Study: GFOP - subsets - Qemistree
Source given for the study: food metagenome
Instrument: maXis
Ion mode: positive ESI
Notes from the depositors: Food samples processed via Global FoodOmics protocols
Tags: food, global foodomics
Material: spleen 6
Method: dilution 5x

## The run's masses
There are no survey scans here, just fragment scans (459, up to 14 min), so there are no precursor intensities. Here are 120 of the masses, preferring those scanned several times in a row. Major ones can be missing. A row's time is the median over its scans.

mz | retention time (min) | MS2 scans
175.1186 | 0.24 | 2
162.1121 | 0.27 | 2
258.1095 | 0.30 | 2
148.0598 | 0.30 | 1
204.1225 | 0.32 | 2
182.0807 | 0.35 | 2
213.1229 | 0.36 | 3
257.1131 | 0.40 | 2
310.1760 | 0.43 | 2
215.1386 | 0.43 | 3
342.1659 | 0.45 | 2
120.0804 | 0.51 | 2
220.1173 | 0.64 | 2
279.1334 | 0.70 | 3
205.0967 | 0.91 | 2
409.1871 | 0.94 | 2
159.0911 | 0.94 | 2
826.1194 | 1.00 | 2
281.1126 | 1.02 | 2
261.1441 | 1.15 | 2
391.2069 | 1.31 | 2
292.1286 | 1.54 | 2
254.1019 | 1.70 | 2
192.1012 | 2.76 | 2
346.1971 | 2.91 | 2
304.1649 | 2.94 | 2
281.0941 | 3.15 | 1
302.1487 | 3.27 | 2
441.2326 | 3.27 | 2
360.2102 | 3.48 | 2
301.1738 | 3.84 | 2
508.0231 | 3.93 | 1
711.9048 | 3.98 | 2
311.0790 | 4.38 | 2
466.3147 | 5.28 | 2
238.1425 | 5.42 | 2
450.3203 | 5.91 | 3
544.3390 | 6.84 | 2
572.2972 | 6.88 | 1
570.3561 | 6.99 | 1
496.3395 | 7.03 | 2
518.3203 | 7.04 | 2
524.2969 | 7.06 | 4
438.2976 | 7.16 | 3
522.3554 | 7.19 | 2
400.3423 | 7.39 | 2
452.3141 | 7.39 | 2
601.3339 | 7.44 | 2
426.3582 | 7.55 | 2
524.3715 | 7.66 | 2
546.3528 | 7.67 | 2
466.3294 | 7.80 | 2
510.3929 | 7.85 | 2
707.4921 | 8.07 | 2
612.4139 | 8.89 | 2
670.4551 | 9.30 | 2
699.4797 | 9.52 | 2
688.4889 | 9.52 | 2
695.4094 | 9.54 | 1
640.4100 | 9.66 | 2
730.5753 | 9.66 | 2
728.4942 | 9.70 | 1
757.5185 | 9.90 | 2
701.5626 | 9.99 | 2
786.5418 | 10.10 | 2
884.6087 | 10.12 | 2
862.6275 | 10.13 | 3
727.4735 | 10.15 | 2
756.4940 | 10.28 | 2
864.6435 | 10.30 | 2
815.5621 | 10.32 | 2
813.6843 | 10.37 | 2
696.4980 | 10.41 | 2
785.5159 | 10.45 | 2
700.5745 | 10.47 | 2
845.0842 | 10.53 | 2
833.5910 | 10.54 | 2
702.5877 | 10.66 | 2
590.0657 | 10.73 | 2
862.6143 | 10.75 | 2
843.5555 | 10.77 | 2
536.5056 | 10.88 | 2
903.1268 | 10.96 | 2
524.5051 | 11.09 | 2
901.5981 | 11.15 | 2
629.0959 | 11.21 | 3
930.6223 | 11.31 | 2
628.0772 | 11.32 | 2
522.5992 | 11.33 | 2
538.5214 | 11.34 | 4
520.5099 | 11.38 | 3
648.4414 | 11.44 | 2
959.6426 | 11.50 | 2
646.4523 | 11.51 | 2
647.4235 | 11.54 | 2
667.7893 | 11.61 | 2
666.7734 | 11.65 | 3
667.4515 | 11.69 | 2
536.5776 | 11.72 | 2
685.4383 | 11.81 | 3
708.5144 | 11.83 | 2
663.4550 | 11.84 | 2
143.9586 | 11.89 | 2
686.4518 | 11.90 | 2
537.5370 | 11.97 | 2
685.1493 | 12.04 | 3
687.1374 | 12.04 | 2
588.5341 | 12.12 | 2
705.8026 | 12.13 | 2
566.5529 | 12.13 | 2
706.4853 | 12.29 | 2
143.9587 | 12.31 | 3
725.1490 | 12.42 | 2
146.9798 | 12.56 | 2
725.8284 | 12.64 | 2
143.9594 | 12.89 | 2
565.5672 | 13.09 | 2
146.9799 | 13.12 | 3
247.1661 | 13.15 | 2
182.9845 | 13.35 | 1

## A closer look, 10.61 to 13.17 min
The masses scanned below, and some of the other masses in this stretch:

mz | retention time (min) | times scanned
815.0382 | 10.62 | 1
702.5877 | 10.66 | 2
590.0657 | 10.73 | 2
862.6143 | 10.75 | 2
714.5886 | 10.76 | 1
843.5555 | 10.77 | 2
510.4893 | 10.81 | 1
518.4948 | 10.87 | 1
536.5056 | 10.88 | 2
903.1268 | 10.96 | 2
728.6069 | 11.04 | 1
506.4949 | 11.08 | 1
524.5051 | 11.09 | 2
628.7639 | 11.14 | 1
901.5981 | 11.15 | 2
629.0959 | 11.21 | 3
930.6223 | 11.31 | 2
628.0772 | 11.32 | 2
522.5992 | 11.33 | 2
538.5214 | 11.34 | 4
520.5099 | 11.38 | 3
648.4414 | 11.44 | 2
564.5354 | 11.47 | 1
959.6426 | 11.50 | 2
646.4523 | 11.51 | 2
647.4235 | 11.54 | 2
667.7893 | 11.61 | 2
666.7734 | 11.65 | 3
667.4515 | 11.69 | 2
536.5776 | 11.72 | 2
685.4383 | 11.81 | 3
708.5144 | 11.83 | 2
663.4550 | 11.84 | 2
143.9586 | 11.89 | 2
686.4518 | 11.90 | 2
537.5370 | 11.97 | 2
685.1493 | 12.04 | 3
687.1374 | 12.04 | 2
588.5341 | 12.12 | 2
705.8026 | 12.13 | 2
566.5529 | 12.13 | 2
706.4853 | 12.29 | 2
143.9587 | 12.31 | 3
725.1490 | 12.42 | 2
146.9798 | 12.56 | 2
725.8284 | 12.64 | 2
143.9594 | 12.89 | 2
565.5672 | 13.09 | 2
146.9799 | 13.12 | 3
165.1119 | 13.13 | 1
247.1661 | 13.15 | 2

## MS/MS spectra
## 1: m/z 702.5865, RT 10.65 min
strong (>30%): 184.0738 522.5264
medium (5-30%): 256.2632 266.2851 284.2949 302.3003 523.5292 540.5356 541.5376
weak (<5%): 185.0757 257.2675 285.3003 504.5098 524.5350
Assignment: C40H79NO8, [M+H]+: HexCer 34:0;O2 or an isomer (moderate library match). Sum composition; the individual chains are not resolved. (hexosylceramide).
Fragment ions: 256.2632: C16H34NO+ | 266.2851: C18H36N+ | 284.2949: C18H38NO+ | 504.5098: C34H66NO+ (loss of C6H14O7) | 522.5264: C34H68NO2+ (loss of C6H12O6)

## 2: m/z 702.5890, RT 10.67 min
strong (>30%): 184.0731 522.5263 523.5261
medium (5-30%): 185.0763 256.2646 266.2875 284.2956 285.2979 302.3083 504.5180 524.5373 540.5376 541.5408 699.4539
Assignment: Neutral losses: C6H10O5 to 540.5376, C6H12O6 to 522.5263.

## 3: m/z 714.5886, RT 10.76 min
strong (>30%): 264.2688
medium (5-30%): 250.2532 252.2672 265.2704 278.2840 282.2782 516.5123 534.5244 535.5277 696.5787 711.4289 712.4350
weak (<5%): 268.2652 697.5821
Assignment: HexCer 18:1;O2/17:0, C41H79NO8, [M+H]+; hexosylceramide by its class-specific fragments. Double-bond positions are not determined.
Fragment ions: 250.2532: C17H32N+ | 252.2672: C17H34N+ | 264.2688: C18H34N+ | 278.2840: C19H36N+ | 282.2782: C18H36NO+ | 516.5123: C35H66NO+ (loss of C6H14O7) | 534.5244: C35H68NO2+ (loss of C6H12O6) | 696.5787: C41H78NO7+ (loss of H2O)

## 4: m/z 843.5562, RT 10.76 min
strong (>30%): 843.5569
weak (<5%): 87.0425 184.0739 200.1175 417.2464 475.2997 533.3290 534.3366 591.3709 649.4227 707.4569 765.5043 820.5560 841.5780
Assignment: Neutral losses: C6H6 to 765.5043. By mass alone: 87.0425 C4H7O2+.

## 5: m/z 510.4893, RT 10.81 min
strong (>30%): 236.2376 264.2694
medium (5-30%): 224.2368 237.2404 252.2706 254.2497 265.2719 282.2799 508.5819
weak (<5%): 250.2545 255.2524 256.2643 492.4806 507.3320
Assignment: Lipid: Cer 32:1;O2 (C32H63NO3, [M+H]+).
Fragment ions: 224.2368: C15H30N+ | 236.2376: C16H30N+ | 264.2694: C18H34N+ | 282.2799: C18H36NO+

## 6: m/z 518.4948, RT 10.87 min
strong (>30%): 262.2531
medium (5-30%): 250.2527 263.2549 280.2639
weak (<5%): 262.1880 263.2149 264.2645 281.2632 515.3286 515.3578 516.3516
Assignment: C34H64NO2+; most likely C34H65NO3 as [M+H-H2O]+. No structure assigned. Estimated probability 0.98. Likely class: Sphingolipids.
Fragment ions: 250.2527: C17H32N+ | 262.2531: C18H32N+ | 280.2639: C18H34NO+

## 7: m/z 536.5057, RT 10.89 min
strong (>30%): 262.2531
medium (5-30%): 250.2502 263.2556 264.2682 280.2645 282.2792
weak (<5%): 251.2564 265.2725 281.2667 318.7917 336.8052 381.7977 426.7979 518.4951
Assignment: Elutes with scan 6, and together they fit one molecule, C34H65NO3, as [M+H-H2O]+ there and [M+H]+ here. A weak lead: Cer 34:2;O2, C34H65NO3, [M+H]+. Estimated probability 0.54.
Fragment ions: 250.2502: C17H32N+ | 262.2531: C18H32N+ | 264.2682: C18H34N+ | 280.2645: C18H34NO+ | 282.2792: C18H36NO+

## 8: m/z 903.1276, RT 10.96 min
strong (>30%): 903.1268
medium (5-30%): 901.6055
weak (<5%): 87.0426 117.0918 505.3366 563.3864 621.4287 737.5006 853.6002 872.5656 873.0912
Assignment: By mass alone: 117.0918 C6H13O2+, 87.0426 C4H7O2+.

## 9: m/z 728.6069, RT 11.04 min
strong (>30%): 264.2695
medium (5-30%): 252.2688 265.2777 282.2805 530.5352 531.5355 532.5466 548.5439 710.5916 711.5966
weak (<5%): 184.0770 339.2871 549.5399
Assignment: C42H81NO8, [M+H]+: HexCer 18:1;O2/18:0 or an isomer (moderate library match). Double-bond positions are not determined.
Fragment ions: 252.2688: C17H34N+ | 264.2695: C18H34N+ | 282.2805: C18H36NO+

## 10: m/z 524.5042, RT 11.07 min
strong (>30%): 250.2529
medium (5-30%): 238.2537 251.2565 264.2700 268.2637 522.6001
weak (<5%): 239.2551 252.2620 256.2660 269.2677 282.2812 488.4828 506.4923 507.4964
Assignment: C33H66NO3+; most likely C33H65NO3 as [M+H]+. No structure assigned. Estimated probability 1.00. Likely class: Sphingolipids.
Fragment ions: 238.2537: C16H32N+ | 250.2529: C17H32N+ | 264.2700: C18H34N+ | 268.2637: C17H34NO+

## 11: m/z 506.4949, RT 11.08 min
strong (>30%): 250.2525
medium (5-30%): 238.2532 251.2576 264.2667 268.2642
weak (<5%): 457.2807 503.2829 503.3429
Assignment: Elutes with scan 10, and the two masses fit one molecule, C33H65NO3, as [M+H]+ there and [M+H-H2O]+ here. The ion is then C33H64NO2+.
Fragment ions: 238.2532: C16H32N+ | 250.2525: C17H32N+ | 264.2667: C18H34N+ | 268.2642: C17H34NO+

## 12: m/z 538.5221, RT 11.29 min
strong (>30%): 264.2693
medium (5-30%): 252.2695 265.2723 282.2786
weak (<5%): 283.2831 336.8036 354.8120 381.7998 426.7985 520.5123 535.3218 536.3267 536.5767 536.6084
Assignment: C34H68NO3+; most likely C34H67NO3 as [M+H]+. No structure assigned. This scan alone may not settle the call. Estimated probability 0.80.
Fragment ions: 252.2695: C17H34N+ | 264.2693: C18H34N+ | 282.2786: C18H36NO+

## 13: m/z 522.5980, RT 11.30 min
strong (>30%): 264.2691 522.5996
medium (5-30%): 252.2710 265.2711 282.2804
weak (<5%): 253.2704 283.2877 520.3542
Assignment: Best ion formula, uncertain: C36H76N+. This scan alone may not settle the call.

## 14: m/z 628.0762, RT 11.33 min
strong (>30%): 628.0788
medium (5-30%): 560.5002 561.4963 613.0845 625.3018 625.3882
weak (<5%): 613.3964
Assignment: Likely inorganic or metal-containing ion. Estimated probability 0.80.

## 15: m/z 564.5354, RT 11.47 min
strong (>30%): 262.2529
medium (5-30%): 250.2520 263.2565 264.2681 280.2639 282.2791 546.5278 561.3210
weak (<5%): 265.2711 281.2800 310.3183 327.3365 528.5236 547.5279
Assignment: C36H70NO3+; most likely C36H69NO3 as [M+H]+. No structure assigned. Estimated probability 0.98. Likely class: Sphingolipids.
Fragment ions: 250.2520: C17H32N+ | 262.2529: C18H32N+ | 264.2681: C18H34N+ | 280.2639: C18H34NO+ | 282.2791: C18H36NO+

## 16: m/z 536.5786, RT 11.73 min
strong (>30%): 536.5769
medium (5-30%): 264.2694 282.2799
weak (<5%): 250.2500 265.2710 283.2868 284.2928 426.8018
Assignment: Best ion formula, uncertain: C36H74NO+. This scan alone may not settle the call. Estimated probability 0.82.
Candidates for C36H73NO [M+H]+, with the chance of each: N-octadecyloctadecanamide, CCCCCCCCCCCCCCCCCCNC(=O)CCCCCCCCCCCCCCCCC: 16% | N-(2-ethylhexadecyl)octadecanamide, CCCCCCCCCCCCCCCCCC(=O)NCC(CC)CCCCCCCCCCCCCC: 4% | none of these: 80%
Fragment ions: 264.2694: C18H34N+ | 282.2799: C18H36NO+ | 284.2928: C18H38NO+ | 536.5769: C36H74NO+ (precursor)

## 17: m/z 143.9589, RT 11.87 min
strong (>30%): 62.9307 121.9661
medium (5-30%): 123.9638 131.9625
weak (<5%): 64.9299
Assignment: Likely inorganic or metal-containing ion. Estimated probability 0.80.

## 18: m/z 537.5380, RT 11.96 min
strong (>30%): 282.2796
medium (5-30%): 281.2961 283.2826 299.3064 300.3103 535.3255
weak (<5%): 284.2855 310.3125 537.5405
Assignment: Tentatively N-[2-(hexadecanoylamino)ethyl]hexadecanamide, CCCCCCCCCCCCCCCC(=O)NCCNC(=O)CCCCCCCCCCCCCCC or a related isomer (C34H68N2O2, [M+H]+). Estimated probability 0.68. Likely class: Fatty Acyls.
Fragment ions: 281.2961: C18H37N2+ | 282.2796: C18H36NO+ | 299.3064: C18H39N2O+

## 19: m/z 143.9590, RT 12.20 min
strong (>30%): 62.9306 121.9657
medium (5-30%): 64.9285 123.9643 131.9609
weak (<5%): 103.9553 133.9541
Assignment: Likely inorganic or metal-containing ion. Estimated probability 0.80.

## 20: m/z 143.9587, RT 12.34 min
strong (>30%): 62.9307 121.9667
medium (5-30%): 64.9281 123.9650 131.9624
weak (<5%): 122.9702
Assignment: Likely inorganic or metal-containing ion. Estimated probability 0.80.

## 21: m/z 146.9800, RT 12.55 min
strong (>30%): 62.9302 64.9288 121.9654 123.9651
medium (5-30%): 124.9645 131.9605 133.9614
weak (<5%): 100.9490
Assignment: Likely inorganic or metal-containing ion. Estimated probability 0.80.

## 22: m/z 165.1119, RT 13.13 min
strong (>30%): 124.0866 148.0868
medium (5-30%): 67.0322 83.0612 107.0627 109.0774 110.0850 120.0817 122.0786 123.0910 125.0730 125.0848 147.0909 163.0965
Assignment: Ion formula C8H13N4+; adduct and structure open. Estimated probability 1.00.
Fragment ions: 83.0612: C4H7N2+ (loss of C4H6N2) | 123.0910: C7H11N2+ (loss of CH2N2) | 124.0866: C6H10N3+ (loss of C2H3N) | 148.0868: C8H10N3+ (loss of NH3)

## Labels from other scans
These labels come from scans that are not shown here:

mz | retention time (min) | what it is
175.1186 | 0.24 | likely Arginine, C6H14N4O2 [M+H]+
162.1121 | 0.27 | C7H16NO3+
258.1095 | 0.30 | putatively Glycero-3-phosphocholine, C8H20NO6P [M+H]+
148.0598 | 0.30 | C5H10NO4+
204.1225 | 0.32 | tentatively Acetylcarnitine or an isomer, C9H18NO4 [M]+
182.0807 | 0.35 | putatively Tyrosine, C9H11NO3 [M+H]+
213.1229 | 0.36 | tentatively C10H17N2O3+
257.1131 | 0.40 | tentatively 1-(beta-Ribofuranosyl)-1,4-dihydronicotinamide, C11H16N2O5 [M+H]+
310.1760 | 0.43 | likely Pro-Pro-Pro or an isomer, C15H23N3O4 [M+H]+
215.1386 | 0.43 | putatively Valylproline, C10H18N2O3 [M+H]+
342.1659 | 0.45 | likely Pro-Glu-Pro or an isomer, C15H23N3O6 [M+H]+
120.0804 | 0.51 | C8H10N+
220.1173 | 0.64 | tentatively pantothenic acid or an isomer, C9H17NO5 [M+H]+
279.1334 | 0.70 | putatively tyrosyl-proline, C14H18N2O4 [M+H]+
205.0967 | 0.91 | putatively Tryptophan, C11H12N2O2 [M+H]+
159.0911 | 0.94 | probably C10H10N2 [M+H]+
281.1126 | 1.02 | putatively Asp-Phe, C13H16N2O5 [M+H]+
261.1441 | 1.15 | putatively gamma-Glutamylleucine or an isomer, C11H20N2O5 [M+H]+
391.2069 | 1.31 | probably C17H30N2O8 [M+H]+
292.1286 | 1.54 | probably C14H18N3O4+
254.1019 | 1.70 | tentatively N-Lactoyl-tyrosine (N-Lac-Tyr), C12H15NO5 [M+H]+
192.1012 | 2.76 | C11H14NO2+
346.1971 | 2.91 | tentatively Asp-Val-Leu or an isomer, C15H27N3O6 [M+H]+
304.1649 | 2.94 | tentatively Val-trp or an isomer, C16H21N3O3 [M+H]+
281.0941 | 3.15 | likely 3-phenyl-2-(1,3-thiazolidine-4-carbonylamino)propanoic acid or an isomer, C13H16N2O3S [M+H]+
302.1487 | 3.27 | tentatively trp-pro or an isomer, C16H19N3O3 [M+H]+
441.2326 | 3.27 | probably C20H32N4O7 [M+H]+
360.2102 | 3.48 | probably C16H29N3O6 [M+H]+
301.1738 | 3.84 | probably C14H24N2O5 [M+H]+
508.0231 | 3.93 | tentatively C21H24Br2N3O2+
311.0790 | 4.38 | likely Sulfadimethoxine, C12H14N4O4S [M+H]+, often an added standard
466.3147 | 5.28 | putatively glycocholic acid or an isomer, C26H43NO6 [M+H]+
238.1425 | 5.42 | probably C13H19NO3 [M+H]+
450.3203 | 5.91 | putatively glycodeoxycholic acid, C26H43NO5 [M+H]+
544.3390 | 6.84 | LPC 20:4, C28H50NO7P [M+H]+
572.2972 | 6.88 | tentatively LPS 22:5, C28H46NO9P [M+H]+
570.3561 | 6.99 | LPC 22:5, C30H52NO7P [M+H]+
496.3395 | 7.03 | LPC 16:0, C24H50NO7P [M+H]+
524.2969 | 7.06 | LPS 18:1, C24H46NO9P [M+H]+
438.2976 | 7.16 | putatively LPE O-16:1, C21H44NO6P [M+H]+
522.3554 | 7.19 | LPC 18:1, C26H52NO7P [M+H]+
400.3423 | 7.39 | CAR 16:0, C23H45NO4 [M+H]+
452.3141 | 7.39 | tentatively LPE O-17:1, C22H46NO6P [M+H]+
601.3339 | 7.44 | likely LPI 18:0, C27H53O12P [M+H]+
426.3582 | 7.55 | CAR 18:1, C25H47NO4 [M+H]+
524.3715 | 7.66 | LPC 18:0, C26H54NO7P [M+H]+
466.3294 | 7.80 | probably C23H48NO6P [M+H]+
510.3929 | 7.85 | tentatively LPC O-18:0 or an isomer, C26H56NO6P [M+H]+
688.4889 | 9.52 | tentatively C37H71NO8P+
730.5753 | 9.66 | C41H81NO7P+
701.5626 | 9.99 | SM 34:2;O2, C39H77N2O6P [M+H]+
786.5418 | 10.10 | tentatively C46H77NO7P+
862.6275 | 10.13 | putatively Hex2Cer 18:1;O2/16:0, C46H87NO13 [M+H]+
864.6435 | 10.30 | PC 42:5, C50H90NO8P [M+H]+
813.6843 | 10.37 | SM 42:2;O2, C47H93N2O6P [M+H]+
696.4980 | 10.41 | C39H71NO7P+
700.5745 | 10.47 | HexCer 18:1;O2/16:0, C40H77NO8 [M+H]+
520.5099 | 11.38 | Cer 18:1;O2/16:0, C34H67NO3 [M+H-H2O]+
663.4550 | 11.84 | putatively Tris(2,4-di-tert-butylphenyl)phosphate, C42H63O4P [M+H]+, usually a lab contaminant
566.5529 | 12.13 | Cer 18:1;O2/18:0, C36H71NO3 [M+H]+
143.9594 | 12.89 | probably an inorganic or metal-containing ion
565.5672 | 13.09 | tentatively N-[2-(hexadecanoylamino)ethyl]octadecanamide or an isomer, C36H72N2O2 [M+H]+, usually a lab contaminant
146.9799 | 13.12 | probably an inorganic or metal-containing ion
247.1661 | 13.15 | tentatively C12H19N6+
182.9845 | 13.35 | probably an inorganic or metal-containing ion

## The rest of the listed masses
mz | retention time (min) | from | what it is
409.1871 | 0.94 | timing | probably [2M+H]+ of the molecule that gives 205.0967 (putatively Tryptophan)
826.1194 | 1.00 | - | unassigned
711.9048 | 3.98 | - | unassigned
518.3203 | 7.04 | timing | probably [M+Na]+ of the molecule that gives 496.3395 (LPC 16:0)
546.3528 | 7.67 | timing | probably [M+Na]+ of the molecule that gives 524.3715 (LPC 18:0)
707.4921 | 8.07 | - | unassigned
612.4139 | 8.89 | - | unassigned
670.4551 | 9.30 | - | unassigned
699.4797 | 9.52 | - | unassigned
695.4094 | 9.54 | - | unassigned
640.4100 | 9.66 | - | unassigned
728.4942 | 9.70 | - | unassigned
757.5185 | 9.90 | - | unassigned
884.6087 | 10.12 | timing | probably [M+Na]+ of the molecule that gives 862.6275 (putatively Hex2Cer 18:1;O2/16:0)
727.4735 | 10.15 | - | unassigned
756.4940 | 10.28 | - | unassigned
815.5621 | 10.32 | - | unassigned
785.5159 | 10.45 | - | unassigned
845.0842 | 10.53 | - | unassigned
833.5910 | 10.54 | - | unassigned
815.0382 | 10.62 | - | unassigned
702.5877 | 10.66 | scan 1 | tentatively HexCer 34:0;O2 or an isomer, C40H79NO8 [M+H]+
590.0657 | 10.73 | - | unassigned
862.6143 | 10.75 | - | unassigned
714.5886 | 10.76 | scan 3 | HexCer 18:1;O2/17:0, C41H79NO8 [M+H]+
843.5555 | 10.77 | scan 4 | unassigned
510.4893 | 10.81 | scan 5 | Cer 32:1;O2, C32H63NO3 [M+H]+
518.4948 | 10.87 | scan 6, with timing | probably [M+H-H2O]+ of the molecule that gives 536.5056 (tentatively Cer 34:2;O2)
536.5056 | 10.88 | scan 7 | tentatively Cer 34:2;O2, C34H65NO3 [M+H]+
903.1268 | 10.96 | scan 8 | unassigned
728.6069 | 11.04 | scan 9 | tentatively HexCer 18:1;O2/18:0 or an isomer, C42H81NO8 [M+H]+
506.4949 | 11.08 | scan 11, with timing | probably [M+H-H2O]+ of the molecule that gives 524.5051 (C33H65NO3)
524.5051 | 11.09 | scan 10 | probably C33H65NO3 [M+H]+
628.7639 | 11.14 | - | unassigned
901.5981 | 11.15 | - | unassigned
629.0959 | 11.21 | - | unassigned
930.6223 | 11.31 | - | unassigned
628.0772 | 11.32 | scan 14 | probably an inorganic or metal-containing ion
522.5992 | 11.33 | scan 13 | tentatively C36H76N+
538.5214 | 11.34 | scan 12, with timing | probably [M+H]+ of the molecule that gives 520.5099 (Cer 18:1;O2/16:0)
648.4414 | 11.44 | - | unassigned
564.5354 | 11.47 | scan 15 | probably C36H69NO3 [M+H]+
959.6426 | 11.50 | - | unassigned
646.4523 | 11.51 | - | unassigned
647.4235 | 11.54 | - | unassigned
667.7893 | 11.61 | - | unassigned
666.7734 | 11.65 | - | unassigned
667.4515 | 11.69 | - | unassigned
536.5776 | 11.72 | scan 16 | tentatively C36H74NO+
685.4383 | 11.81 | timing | probably [M+Na]+ of the molecule that gives 663.4550 (putatively Tris(2,4-di-tert-butylphenyl)phosphate), usually a lab contaminant
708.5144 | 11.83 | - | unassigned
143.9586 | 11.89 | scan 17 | probably an inorganic or metal-containing ion
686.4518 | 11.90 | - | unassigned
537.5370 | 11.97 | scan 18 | tentatively N-[2-(hexadecanoylamino)ethyl]hexadecanamide or an isomer, C34H68N2O2 [M+H]+, usually a lab contaminant
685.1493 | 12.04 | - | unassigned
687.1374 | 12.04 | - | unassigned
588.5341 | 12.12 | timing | probably [M+Na]+ of the molecule that gives 566.5529 (Cer 18:1;O2/18:0)
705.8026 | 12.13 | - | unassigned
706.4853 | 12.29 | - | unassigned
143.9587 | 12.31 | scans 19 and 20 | probably an inorganic or metal-containing ion
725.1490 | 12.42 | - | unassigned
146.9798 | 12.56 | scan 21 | probably an inorganic or metal-containing ion
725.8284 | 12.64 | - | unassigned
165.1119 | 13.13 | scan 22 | C8H13N4+

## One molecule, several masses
- At 0.91 min, 2 masses probably come from one molecule, putatively Tryptophan (C11H12N2O2): 205.0967 [M+H]+ and 409.1871 [2M+H]+.
- At 7.03 min, 2 masses probably come from one molecule, LPC 16:0 (C24H50NO7P): 496.3395 [M+H]+ and 518.3203 [M+Na]+.
- At 7.66 min, 2 masses probably come from one molecule, LPC 18:0 (C26H54NO7P): 524.3715 [M+H]+ and 546.3528 [M+Na]+.
- At 10.13 min, 2 masses probably come from one molecule, putatively Hex2Cer 18:1;O2/16:0 (C46H87NO13): 862.6275 [M+H]+ and 884.6087 [M+Na]+.
- At 10.88 min, 2 masses probably come from one molecule, tentatively Cer 34:2;O2 (C34H65NO3): 536.5056 [M+H]+ and 518.4948 [M+H-H2O]+.
- At 11.09 min, 2 masses probably come from one molecule, C33H65NO3: 524.5051 [M+H]+ and 506.4949 [M+H-H2O]+.
- At 11.38 min, 2 masses probably come from one molecule, Cer 18:1;O2/16:0 (C34H67NO3): 520.5099 [M+H-H2O]+ and 538.5214 [M+H]+.
- At 11.84 min, 2 masses probably come from one molecule, putatively Tris(2,4-di-tert-butylphenyl)phosphate (C42H63O4P), usually a lab contaminant: 663.4550 [M+H]+ and 685.4383 [M+Na]+.
- At 12.13 min, 2 masses probably come from one molecule, Cer 18:1;O2/18:0 (C36H71NO3): 566.5529 [M+H]+ and 588.5341 [M+Na]+.